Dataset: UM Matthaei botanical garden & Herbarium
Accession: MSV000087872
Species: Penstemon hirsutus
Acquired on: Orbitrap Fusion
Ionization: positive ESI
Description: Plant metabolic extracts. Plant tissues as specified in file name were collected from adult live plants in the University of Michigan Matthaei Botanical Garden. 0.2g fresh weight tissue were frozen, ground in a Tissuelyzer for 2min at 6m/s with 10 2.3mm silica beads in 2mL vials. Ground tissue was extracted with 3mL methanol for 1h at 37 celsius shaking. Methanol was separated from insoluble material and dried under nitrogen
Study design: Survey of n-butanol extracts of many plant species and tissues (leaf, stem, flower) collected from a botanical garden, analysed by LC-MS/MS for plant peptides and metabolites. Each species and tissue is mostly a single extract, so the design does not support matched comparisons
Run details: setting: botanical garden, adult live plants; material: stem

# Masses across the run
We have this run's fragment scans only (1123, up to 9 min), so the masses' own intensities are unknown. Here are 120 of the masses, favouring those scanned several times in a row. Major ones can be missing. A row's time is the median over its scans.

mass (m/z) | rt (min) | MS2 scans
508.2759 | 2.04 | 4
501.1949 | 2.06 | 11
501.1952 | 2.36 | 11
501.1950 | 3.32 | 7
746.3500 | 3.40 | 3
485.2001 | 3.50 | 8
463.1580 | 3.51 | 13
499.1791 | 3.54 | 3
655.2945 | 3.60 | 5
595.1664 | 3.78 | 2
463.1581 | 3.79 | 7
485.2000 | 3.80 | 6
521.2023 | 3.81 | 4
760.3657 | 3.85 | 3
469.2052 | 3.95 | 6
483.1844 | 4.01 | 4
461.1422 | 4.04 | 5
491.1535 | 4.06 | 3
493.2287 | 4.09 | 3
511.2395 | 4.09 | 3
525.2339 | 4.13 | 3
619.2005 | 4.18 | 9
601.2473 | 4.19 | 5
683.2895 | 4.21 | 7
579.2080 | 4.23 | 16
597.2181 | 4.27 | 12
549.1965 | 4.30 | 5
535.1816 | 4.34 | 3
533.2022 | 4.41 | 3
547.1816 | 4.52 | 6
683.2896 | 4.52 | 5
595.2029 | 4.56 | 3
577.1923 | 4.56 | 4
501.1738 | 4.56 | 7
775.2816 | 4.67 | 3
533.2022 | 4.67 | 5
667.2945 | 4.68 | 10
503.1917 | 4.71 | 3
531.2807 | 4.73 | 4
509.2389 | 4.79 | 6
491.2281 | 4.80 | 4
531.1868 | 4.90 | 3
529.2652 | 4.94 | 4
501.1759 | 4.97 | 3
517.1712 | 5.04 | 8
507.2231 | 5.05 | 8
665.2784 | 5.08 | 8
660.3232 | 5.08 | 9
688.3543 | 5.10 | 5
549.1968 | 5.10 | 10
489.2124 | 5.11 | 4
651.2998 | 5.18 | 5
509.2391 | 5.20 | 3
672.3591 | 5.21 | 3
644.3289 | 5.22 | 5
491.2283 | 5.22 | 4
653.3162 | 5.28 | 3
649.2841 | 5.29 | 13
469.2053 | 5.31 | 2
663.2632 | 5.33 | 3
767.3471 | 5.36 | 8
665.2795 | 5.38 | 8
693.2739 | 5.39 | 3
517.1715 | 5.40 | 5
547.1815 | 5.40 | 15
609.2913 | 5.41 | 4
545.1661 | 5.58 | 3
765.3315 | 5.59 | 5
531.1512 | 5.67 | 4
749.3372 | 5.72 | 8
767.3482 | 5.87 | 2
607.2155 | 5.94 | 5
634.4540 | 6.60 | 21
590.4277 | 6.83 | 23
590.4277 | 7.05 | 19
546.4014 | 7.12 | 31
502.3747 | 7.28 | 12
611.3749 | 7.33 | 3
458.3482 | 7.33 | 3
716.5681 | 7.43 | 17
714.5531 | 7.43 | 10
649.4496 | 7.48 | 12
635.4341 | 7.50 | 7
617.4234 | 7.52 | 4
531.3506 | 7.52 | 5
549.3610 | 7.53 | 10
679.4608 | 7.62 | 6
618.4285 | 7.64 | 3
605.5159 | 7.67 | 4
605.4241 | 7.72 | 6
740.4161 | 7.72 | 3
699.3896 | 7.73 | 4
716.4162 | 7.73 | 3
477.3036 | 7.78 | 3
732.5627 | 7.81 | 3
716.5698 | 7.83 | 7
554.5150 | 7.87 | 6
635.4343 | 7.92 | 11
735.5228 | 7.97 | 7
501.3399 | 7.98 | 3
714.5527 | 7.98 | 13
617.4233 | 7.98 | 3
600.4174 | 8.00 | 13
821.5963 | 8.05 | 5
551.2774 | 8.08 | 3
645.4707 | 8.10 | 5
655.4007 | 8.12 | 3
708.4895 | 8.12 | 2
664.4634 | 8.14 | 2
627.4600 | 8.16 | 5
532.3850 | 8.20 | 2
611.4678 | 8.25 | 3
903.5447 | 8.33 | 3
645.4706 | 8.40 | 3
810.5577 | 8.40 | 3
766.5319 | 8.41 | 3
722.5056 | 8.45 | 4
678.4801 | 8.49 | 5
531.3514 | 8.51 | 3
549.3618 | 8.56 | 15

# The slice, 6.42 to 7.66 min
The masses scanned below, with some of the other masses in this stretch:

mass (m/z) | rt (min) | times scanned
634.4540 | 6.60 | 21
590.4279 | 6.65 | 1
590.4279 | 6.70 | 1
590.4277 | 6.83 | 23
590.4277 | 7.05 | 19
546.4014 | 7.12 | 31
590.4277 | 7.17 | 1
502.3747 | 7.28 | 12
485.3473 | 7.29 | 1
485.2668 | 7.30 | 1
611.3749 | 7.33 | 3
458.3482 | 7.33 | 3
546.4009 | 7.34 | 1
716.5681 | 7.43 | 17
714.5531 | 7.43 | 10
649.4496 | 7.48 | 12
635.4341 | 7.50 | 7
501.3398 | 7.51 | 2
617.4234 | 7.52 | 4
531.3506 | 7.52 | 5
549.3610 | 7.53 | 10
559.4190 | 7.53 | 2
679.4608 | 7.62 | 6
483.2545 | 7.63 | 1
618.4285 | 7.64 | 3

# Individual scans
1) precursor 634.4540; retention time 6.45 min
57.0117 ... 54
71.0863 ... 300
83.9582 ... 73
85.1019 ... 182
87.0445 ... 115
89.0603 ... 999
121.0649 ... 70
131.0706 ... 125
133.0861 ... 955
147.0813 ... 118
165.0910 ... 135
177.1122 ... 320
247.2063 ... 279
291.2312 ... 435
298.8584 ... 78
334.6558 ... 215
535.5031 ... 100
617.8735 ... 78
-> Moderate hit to Nonoxynol-9, CCCCCCCCCc1ccc(OCCOCCOCCOCCOCCOCCOCCOCCOCCO)cc1; C33H60O10 as [M+NH4]+. The formula is firmer than the structure.
Annotated peaks:
  71.0863 C5H11+
  85.1019 C6H13+
  87.0445 C4H7O2+
  89.0603 C4H9O2+
  121.0649 C8H9O+
  131.0706 C6H11O3+
  133.0861 C6H13O3+
  147.0813 C10H11O+
  165.0910 C10H13O2+
  177.1122 C8H17O4+
  247.2063 C17H27O+
  291.2312 C19H31O2+

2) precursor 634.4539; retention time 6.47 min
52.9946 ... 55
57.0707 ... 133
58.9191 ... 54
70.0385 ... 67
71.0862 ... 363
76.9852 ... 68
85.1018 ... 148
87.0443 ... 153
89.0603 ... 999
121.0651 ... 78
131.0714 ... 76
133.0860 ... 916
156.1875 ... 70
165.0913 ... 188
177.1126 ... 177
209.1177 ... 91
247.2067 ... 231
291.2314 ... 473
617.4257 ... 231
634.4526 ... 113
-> Level 2: Nonoxynol-9 | C33H60O10 | [M+NH4]+ | CCCCCCCCCc1ccc(OCCOCCOCCOCCOCCOCCOCCOCCOCCO)cc1.
Annotated peaks:
  57.0707 C4H9+ (*CCCC)
  71.0862 C5H11+ (*CCCCC)
  85.1018 C6H13+ (*CCCCCC)
  87.0443 C4H7O2+
  89.0603 C4H9O2+ (*CCOCCO)
  121.0651 C8H9O+
  133.0860 C6H13O3+ (*CCOCCOCCO)
  165.0913 C10H13O2+
  177.1126 C8H17O4+ (*CCOCCOCCOCCO)
  209.1177 C12H17O3+
  247.2067 C17H27O+ (*CCOc1ccc(CCCCCCCCC)cc1)
  291.2314 C19H31O2+ (*CCOCCOc1ccc(CCCCCCCCC)cc1)
  617.4257 C33H61O10+
  634.4526 precursor

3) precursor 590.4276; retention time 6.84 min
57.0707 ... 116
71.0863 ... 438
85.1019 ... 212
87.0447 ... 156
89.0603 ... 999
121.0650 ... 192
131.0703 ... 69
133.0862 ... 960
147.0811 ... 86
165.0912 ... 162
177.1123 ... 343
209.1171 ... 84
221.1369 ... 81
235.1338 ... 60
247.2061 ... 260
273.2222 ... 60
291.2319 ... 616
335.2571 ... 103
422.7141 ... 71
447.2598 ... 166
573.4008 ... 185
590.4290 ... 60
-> [M+NH4]+ of C31H56O9; a weak lead is CCCCCCCCCc1ccc(OCCOCCOCCOCCOCCOCCOCCOCCO)cc1 or something close to it. Confidence 0.53. Class: Phenol ethers.
Ranked candidates for C31H56O9 [M+NH4]+:
  CCCCCCCCCc1ccc(OCCOCCOCCOCCOCCOCCOCCOCCO)cc1, p=0.42
  CCCCCCC(C)(C)c1ccc(OCCOCCOCCOCCOCCOCCOCCOCCO)cc1, p=0.07
  CCC(C)CCC(CC)c1ccc(OCCOCCOCCOCCOCCOCCOCCOCCO)cc1, p=0.03
  not listed, p=0.48
Annotated peaks:
  57.0707 C4H9+
  71.0863 C5H11+
  85.1019 C6H13+
  87.0447 C4H7O2+
  121.0650 C8H9O+
  131.0703 C6H11O3+
  147.0811 C10H11O+
  165.0912 C10H13O2+
  209.1171 C12H17O3+
  235.1338 C14H19O3+
  247.2061 C17H27O+
  273.2222 C19H29O+
  291.2319 C19H31O2+
  447.2598 C22H39O9+
  573.4008 C31H57O9+
  590.4290 precursor

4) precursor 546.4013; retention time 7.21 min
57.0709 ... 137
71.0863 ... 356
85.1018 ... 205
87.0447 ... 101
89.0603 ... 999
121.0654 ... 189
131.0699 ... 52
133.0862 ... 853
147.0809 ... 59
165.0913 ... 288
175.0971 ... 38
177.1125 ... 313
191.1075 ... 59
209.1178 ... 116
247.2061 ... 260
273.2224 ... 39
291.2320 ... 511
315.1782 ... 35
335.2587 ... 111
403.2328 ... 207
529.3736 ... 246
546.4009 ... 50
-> [M+NH4]+ of C29H52O8; a weak lead is CCCCCCCCCc1ccc(OCCOCCOCCOCCOCCOCCOCCO)cc1 or something close to it. Confidence 0.52. Class: Benzene and substituted derivatives.
Ranked candidates for C29H52O8 [M+NH4]+:
  CCCCCCCCCc1ccc(OCCOCCOCCOCCOCCOCCOCCO)cc1, p=0.22
  CCCCCCC(C)(C)c1ccc(OCCOCCOCCOCCOCCOCCOCCO)cc1, p=0.18
  not listed, p=0.60
Annotated peaks:
  57.0709 C4H9+
  71.0863 C5H11+
  85.1018 C6H13+
  87.0447 C4H7O2+
  121.0654 C8H9O+
  131.0699 C6H11O3+
  147.0809 C10H11O+
  165.0913 C10H13O2+
  191.1075 C12H15O2+
  209.1178 C12H17O3+
  247.2061 C17H27O+
  291.2320 C19H31O2+
  403.2328 C20H35O8+
  529.3736 C29H53O8+
  546.4009 precursor

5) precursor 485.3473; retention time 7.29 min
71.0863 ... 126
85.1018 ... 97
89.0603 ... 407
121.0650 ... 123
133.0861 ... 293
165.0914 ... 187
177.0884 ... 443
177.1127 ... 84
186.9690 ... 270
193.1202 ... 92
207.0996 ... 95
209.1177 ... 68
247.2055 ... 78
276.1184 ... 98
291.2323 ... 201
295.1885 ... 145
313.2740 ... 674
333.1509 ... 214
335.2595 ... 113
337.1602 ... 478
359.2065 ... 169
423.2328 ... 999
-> Ion formula C27H49O7+; adduct and structure open. This scan alone may not settle the call.

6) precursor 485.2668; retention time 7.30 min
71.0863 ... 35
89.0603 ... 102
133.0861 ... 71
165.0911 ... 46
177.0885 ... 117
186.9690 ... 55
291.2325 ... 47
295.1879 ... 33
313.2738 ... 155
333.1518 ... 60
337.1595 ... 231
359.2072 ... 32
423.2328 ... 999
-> Fragments with one fitting formula: 133.0861 C6H13O3+, 89.0603 C4H9O2+.

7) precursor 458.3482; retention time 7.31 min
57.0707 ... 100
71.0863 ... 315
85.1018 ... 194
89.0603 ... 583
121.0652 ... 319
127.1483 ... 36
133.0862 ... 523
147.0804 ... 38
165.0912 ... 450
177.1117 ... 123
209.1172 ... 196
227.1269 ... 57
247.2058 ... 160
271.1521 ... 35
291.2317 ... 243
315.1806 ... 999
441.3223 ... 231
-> Ion C25H48NO6+, likely [M+NH4]+ of C25H44O6; structure open. Confidence 0.98. Class: Benzene and substituted derivatives.
Ranked candidates for C25H44O6 [M+NH4]+:
  CCCCCCC(C)(C)c1ccc(OCCOCCOCCOCCOCCO)cc1, p=0.28
  CCCCCCCCCc1ccc(OCCOCCOCCOCCOCCO)cc1, p=0.14
  not listed, p=0.58
Annotated peaks:
  57.0707 C4H9+
  71.0863 C5H11+
  85.1018 C6H13+
  121.0652 C8H9O+
  165.0912 C10H13O2+
  209.1172 C12H17O3+
  227.1269 C12H19O4+
  247.2058 C17H27O+
  315.1806 C16H27O6+
  441.3223 C25H45O6+

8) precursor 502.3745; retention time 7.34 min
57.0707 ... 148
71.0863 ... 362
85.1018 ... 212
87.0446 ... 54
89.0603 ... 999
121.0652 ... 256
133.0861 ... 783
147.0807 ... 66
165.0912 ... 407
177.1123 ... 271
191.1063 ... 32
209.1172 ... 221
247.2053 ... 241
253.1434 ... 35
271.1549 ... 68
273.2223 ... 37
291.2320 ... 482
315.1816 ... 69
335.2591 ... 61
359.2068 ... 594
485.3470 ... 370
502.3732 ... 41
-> Ion C27H52NO7+, likely [M+NH4]+ of C27H48O7; structure open. Confidence 0.99. Class: Benzene and substituted derivatives.
Ranked candidates for C27H48O7 [M+NH4]+:
  CCCCCCC(C)(C)c1ccc(OCCOCCOCCOCCOCCOCCO)cc1, p=0.21
  CCCCCCCCCc1ccc(OCCOCCOCCOCCOCCOCCO)cc1, p=0.14
  not listed, p=0.65
Annotated peaks:
  57.0707 C4H9+
  71.0863 C5H11+
  85.1018 C6H13+
  87.0446 C4H7O2+
  121.0652 C8H9O+
  147.0807 C10H11O+
  165.0912 C10H13O2+
  209.1172 C12H17O3+
  247.2053 C17H27O+
  271.1549 C14H23O5+
  315.1816 C16H27O6+
  359.2068 C18H31O7+
  485.3470 C27H49O7+
  502.3732 precursor

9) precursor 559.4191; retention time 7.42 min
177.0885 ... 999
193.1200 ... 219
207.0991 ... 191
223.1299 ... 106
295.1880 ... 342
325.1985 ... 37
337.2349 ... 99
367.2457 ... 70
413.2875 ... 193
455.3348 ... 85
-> Best ion formula, uncertain: C27H55N6O6+. Confidence 0.58.
Ranked candidates for C27H54N6O6 [M+H]+:
  CC(C)OCN(COC(C)C)c1nc(N(COC(C)C)COC(C)C)nc(N(COC(C)C)COC(C)C)n1, p=0.45
  not listed, p=0.55
Annotated peaks:
  177.0885 C7H9N6+
  193.1200 C8H13N6+
  207.0991 C8H11N6O+
  337.2349 C15H33N2O6+
  413.2875 C19H37N6O4+

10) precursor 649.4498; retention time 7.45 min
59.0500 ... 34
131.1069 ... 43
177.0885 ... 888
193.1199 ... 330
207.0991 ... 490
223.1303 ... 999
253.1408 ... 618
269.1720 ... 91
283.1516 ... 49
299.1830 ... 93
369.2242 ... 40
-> Tentative formulas, best first: C32H66NaO11+ 0.27.

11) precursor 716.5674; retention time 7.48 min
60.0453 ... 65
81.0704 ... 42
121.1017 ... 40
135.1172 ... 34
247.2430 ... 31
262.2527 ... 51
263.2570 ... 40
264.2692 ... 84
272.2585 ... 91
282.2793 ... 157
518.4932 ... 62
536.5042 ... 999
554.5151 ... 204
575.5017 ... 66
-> Ion formula C40H78NO9+; adduct and structure open. Confidence 0.99.
Annotated peaks:
  60.0453 C2H6NO+
  81.0704 C6H9+
  262.2527 C18H32N+
  264.2692 C18H34N+
  272.2585 C16H34NO2+
  282.2793 C18H36NO+
  518.4932 C34H64NO2+
  536.5042 C34H66NO3+
  554.5151 C34H68NO4+
  575.5017 C37H67O4+

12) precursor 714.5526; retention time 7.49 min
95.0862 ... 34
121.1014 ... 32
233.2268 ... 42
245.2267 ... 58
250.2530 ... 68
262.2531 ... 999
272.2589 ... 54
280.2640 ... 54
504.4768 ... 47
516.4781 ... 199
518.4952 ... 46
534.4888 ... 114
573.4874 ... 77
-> Tentatively the lipid HexCer 34:2;O3 (C40H75NO9, [M+H]+). Confidence 0.63.
Annotated peaks:
  233.2268 C17H29+
  245.2267 C18H29+
  250.2530 C17H32N+
  262.2531 C18H32N+
  272.2589 C16H34NO2+
  280.2640 C18H34NO+
  504.4768 C33H62NO2+
  516.4781 C34H62NO2+
  518.4952 C34H64NO2+
  534.4888 C34H64NO3+
  573.4874 C37H65O4+

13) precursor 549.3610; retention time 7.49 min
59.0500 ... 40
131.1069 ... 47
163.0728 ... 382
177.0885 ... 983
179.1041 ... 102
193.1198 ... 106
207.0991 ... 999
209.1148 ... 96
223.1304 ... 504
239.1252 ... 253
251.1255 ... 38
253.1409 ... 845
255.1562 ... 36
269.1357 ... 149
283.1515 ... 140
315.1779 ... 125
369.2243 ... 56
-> No annotation.

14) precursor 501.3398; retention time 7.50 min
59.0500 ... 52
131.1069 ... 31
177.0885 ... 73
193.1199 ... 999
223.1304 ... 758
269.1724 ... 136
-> Fragments with one fitting formula: 59.0500 C3H7O+. Tentative formulas, best first: C25H50NaO8+ 0.25.

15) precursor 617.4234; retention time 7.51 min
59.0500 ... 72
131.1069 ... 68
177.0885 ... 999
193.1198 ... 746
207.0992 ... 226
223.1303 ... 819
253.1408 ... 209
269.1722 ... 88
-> Fragments with one fitting formula: 131.1069 C7H15O2+, 59.0500 C3H7O+.

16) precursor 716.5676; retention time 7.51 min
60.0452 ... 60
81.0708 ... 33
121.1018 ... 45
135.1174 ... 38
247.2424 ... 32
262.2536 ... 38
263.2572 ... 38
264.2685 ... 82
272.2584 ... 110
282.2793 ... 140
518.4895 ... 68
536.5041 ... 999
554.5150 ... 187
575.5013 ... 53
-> Level 3: related to HexCer 34:0;O4, with -H2O (-18.0106 Da). 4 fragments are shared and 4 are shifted. Ion formula C40H78NO9+. The link is tentative.
Annotated peaks:
  247.2424 C18H31+
  264.2685 C18H34N+
  272.2584 C16H34NO2+
  282.2793 C18H36NO+
  536.5041 C34H66NO3+

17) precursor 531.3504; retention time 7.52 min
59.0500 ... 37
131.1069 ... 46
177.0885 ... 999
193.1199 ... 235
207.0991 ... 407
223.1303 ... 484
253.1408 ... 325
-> Tentative formulas, best first: C26H52NaO9+ 0.30.

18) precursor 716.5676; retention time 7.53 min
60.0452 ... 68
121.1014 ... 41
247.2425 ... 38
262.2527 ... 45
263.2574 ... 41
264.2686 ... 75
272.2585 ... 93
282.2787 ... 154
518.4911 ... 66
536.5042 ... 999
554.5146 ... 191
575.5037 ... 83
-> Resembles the [M+H]+ spectrum of HexCer 34:0;O4 (m/z 734.5777); the precursor differs by -H2O. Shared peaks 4, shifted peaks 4. That gives C40H78NO9+. The scaffold is a hypothesis.
Annotated peaks:
  247.2425 C18H31+
  264.2686 C18H34N+
  272.2585 C16H34NO2+
  282.2787 C18H36NO+
  518.4911 C34H64NO2+
  536.5042 C34H66NO3+

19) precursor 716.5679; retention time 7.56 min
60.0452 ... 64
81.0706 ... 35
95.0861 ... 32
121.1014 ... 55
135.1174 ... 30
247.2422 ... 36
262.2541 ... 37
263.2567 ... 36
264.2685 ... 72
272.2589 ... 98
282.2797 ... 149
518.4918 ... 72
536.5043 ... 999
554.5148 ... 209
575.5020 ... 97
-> Ion formula C40H78NO9+; adduct and structure open. Confidence 0.99. Class: Sphingolipids.
Annotated peaks:
  60.0452 C2H6NO+
  121.1014 C9H13+
  264.2685 C18H34N+
  272.2589 C16H34NO2+
  282.2797 C18H36NO+
  518.4918 C34H64NO2+
  536.5043 C34H66NO3+
  554.5148 C34H68NO4+
  575.5020 C37H67O4+

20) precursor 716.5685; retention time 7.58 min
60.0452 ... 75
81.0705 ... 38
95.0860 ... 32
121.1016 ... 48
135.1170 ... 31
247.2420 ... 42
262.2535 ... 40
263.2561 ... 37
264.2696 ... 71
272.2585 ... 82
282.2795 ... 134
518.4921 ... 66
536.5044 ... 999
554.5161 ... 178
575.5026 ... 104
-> Ion formula C40H78NO9+; adduct and structure open. Confidence 0.99. Class: Sphingolipids.
Annotated peaks:
  60.0452 C2H6NO+
  121.1016 C9H13+
  247.2420 C18H31+
  262.2535 C18H32N+
  264.2696 C18H34N+
  272.2585 C16H34NO2+
  282.2795 C18H36NO+
  518.4921 C34H64NO2+
  536.5044 C34H66NO3+
  554.5161 C34H68NO4+
  575.5026 C37H67O4+

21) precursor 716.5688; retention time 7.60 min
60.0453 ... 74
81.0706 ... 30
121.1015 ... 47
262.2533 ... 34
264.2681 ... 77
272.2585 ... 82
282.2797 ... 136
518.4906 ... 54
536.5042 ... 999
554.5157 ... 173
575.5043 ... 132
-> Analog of HexCer 34:0;O4; mass difference -18.0106, -H2O. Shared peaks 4, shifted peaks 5. Ion formula C40H78NO9+. The scaffold is a hypothesis.
Annotated peaks:
  264.2681 C18H34N+
  272.2585 C16H34NO2+
  282.2797 C18H36NO+
  536.5042 C34H66NO3+

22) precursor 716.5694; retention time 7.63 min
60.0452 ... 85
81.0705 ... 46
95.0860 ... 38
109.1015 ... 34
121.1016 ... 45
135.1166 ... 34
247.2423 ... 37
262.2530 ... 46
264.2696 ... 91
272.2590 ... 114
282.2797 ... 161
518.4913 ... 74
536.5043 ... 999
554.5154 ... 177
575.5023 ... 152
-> Ion formula C40H78NO9+; adduct and structure open. Confidence 0.99. Class: Sphingolipids.
Annotated peaks:
  60.0452 C2H6NO+
  81.0705 C6H9+
  121.1016 C9H13+
  262.2530 C18H32N+
  264.2696 C18H34N+
  272.2590 C16H34NO2+
  282.2797 C18H36NO+
  518.4913 C34H64NO2+
  536.5043 C34H66NO3+
  554.5154 C34H68NO4+
  575.5023 C37H67O4+

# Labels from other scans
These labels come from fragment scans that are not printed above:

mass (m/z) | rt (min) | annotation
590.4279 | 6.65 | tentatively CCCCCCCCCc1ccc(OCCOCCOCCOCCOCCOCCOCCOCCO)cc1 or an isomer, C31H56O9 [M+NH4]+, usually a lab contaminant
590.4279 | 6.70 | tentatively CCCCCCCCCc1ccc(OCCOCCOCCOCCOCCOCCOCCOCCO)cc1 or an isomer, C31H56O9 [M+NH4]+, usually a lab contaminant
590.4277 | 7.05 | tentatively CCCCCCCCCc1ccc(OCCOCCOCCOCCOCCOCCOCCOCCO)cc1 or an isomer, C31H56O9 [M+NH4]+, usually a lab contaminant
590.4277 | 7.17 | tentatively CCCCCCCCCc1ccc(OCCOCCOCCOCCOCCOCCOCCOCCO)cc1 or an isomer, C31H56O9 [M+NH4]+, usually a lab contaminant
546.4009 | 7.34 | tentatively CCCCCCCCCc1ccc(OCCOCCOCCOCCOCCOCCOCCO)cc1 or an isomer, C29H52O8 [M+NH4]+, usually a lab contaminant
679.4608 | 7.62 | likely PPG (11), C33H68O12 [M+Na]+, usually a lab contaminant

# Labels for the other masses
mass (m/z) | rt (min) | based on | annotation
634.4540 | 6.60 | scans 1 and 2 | putatively Nonoxynol-9, C33H60O10 [M+NH4]+, usually a lab contaminant
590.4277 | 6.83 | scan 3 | tentatively CCCCCCCCCc1ccc(OCCOCCOCCOCCOCCOCCOCCOCCO)cc1 or an isomer, C31H56O9 [M+NH4]+, usually a lab contaminant
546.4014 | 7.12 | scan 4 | tentatively CCCCCCCCCc1ccc(OCCOCCOCCOCCOCCOCCOCCO)cc1 or an isomer, C29H52O8 [M+NH4]+, usually a lab contaminant
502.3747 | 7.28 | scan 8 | probably C27H48O7 [M+NH4]+, in a PEG-type series, so probably a contaminant
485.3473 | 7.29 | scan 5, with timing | probably [M+H]+ of the molecule that gives 502.3747 (C27H48O7), in a PEG-type series, so probably a contaminant
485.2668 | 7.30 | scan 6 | unknown
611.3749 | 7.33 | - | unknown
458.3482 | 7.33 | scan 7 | probably C25H44O6 [M+NH4]+, in a PEG-type series, so probably a contaminant
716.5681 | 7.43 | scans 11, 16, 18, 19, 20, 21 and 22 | C40H78NO9+
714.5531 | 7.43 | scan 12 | tentatively HexCer 34:2;O3, C40H75NO9 [M+H]+
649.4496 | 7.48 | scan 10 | unknown
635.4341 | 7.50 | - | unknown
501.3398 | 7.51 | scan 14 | unknown
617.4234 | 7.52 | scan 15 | unknown
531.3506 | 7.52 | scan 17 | unknown
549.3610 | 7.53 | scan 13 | unknown
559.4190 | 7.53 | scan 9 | tentatively C27H55N6O6+
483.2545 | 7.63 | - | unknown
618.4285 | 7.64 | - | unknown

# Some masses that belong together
- At 7.28 min, 2 masses probably come from one molecule, C27H48O7, in a PEG-type series, so probably a contaminant: 502.3747 [M+NH4]+ and 485.3473 [M+H]+.